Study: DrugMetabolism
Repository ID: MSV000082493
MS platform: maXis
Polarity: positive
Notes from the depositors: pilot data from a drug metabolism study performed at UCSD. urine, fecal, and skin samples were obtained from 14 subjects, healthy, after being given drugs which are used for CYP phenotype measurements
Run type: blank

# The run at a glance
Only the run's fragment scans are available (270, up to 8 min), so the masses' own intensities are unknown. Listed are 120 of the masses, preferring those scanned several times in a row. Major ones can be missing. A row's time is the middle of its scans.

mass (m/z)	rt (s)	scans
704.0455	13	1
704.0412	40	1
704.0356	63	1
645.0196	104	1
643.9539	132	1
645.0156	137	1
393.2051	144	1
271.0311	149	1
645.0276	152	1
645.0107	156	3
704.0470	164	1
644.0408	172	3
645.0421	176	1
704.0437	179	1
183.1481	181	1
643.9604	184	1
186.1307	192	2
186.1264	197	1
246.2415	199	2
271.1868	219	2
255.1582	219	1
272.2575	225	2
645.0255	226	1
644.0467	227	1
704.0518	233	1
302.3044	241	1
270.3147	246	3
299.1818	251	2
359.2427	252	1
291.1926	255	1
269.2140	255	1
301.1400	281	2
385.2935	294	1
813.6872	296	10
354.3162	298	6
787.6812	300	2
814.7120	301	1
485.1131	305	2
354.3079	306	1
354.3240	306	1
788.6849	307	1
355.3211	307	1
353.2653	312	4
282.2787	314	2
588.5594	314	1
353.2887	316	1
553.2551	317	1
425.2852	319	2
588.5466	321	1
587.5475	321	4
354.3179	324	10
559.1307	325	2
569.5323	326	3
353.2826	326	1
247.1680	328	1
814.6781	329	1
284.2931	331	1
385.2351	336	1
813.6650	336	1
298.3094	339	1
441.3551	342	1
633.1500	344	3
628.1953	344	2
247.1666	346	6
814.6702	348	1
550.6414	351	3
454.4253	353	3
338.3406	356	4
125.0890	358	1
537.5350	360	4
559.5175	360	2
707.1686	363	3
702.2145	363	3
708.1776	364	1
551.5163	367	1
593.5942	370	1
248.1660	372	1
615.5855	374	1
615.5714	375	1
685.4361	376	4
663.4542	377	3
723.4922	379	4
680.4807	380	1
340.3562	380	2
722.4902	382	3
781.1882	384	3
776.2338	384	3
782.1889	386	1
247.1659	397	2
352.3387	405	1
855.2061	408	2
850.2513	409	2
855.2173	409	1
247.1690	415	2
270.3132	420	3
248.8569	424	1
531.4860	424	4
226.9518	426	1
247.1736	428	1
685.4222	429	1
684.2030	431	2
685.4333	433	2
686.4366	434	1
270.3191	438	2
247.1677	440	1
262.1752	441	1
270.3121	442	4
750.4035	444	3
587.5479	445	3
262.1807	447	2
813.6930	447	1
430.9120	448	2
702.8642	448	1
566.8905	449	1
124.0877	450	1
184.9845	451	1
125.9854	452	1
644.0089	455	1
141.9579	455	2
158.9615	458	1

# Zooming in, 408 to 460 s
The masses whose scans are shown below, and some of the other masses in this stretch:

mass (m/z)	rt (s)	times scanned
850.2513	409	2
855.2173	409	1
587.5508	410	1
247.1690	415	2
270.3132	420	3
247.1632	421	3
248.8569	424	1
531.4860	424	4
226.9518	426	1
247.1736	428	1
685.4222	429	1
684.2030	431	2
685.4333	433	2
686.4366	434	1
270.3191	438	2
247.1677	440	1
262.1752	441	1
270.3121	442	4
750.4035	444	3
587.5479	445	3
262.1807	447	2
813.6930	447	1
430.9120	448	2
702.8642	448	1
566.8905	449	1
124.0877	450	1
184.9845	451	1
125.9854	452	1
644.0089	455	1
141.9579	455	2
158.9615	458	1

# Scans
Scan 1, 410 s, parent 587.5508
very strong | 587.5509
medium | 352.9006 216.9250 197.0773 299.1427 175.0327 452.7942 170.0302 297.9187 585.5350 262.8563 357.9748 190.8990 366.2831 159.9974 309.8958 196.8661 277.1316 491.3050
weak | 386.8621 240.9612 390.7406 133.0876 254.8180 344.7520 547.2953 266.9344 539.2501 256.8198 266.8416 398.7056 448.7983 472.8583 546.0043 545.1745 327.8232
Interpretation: Tentative composition C36H72N2NaO2+. This ion alone may not settle the call. Some main peaks are unassigned, so the spectrum may be mixed.

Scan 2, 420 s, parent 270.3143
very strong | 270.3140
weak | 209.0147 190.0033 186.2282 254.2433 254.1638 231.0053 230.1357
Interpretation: Tentative composition C18H40N+. This scan alone may not settle the call.

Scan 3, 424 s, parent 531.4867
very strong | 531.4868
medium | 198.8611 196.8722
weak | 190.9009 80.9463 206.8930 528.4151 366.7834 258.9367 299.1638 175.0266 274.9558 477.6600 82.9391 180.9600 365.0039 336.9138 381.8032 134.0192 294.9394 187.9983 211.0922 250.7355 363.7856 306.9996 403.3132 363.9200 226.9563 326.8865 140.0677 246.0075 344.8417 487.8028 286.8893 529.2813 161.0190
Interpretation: The ion is C32H64N2NaO2+. This ion alone may not settle the call.

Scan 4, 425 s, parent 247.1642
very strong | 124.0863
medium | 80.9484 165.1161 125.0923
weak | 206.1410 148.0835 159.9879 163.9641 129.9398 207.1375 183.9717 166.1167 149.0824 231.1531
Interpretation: Tentative composition C12H19N6+. This scan alone may not settle the call.
Peaks: 206.1410 = C10H16N5+ | 149.0824 = C7H9N4+ | 124.0863 = C6H10N3+

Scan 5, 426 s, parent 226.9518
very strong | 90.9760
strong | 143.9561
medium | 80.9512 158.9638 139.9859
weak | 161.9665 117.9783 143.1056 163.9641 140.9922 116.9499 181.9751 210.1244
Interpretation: Reads as salt cluster ion. This scan alone may not settle the call.

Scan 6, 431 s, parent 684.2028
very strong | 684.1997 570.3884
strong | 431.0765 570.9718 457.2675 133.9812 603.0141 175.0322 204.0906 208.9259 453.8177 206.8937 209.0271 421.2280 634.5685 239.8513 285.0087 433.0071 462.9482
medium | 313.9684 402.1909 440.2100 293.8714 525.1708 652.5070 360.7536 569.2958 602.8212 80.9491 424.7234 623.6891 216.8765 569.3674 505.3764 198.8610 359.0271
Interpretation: Reads as siloxane background ion. This scan alone may not settle the call.

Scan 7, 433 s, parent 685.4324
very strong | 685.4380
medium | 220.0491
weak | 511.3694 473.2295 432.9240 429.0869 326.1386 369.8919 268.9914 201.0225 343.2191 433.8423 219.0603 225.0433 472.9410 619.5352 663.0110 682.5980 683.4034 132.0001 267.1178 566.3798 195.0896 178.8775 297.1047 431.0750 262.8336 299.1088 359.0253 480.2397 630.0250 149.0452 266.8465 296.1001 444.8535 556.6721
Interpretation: Tentative composition C42H63NaO4P+. This ion alone may not settle the call.

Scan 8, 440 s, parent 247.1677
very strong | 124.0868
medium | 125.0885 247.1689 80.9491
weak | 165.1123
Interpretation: Tentative composition C12H19N6+. This scan alone may not settle the call.
Peaks: 165.1123 = C8H13N4+ | 124.0868 = C6H10N3+

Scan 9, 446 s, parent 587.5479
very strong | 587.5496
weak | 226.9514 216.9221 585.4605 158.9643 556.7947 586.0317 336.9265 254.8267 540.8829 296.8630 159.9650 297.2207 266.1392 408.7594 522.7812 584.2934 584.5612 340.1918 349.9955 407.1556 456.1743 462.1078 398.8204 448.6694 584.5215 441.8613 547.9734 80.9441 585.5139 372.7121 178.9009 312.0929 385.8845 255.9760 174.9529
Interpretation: The ion is C36H72N2NaO2+. This ion alone may not settle the call.

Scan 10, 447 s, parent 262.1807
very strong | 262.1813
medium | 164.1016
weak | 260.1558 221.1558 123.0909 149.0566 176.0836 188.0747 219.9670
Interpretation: Tentative composition C16H24NO2+. This scan alone may not settle the call.

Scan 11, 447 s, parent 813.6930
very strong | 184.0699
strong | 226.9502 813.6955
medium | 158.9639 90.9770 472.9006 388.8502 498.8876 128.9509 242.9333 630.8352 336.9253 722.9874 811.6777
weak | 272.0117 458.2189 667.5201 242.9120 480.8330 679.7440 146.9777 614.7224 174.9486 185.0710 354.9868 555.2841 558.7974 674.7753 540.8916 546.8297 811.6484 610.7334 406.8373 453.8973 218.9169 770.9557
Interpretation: The ion is C47H94N2O6P+. This scan alone may not settle the call.

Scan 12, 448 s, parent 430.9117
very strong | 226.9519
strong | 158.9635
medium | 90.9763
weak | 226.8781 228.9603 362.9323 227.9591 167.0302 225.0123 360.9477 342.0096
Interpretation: Reads as salt cluster ion.

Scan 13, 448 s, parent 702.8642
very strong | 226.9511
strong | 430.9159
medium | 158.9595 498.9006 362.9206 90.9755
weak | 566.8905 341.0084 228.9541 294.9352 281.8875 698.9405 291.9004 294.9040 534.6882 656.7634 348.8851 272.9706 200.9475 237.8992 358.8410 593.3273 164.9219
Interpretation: Reads as salt cluster ion.

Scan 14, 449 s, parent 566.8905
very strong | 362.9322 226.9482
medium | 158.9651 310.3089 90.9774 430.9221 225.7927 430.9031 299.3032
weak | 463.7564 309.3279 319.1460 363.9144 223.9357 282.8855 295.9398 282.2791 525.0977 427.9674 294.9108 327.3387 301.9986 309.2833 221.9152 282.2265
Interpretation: Reads as salt cluster ion. This scan alone may not settle the call.

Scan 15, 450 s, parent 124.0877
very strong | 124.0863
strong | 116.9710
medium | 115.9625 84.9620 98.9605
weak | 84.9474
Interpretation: Tentative composition C6H10N3+. This scan alone may not settle the call.

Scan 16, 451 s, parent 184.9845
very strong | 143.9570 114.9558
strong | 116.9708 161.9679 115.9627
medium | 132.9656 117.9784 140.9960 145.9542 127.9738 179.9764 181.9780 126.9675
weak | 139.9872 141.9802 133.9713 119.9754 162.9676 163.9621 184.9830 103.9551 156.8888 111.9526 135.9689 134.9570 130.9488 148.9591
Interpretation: Reads as inorganic or metal-containing ion.

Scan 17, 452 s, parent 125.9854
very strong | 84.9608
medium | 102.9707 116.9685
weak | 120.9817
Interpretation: Reads as inorganic or metal-containing ion.

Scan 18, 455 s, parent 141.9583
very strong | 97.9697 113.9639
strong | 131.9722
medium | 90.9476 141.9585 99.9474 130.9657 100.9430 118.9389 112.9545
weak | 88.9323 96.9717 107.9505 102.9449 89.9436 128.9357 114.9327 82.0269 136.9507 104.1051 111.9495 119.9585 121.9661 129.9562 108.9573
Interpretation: Reads as inorganic or metal-containing ion.

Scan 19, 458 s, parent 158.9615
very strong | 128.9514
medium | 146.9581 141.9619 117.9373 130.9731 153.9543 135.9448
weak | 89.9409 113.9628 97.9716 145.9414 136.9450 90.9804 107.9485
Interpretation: Reads as salt cluster ion.

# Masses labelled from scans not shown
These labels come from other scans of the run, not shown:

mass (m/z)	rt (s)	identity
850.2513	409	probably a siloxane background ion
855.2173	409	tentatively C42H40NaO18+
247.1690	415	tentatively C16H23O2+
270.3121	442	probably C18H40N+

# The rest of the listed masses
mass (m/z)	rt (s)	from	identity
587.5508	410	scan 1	tentatively C36H72N2NaO2+ (the spectrum may be mixed)
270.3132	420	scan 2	tentatively C18H40N+
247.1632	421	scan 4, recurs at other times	tentatively C12H19N6+ (perhaps background, or a peak's tail)
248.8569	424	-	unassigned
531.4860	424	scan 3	probably C32H64N2NaO2+
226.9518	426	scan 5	probably a salt cluster ion
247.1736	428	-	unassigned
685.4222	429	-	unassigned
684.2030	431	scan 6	probably a siloxane background ion
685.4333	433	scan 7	tentatively C42H63NaO4P+
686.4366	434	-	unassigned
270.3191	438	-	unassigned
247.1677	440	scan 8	tentatively C12H19N6+
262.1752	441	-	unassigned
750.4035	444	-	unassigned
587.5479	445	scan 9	probably C36H72N2NaO2+
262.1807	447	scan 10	tentatively C16H24NO2+
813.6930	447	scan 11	probably C47H94N2O6P+
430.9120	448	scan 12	probably a salt cluster ion
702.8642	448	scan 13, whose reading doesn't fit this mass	unassigned
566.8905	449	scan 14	probably a salt cluster ion
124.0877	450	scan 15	tentatively C6H10N3+
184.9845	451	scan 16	probably an inorganic or metal-containing ion
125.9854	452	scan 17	probably an inorganic or metal-containing ion
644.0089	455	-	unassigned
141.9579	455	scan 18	probably an inorganic or metal-containing ion
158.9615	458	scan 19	probably a salt cluster ion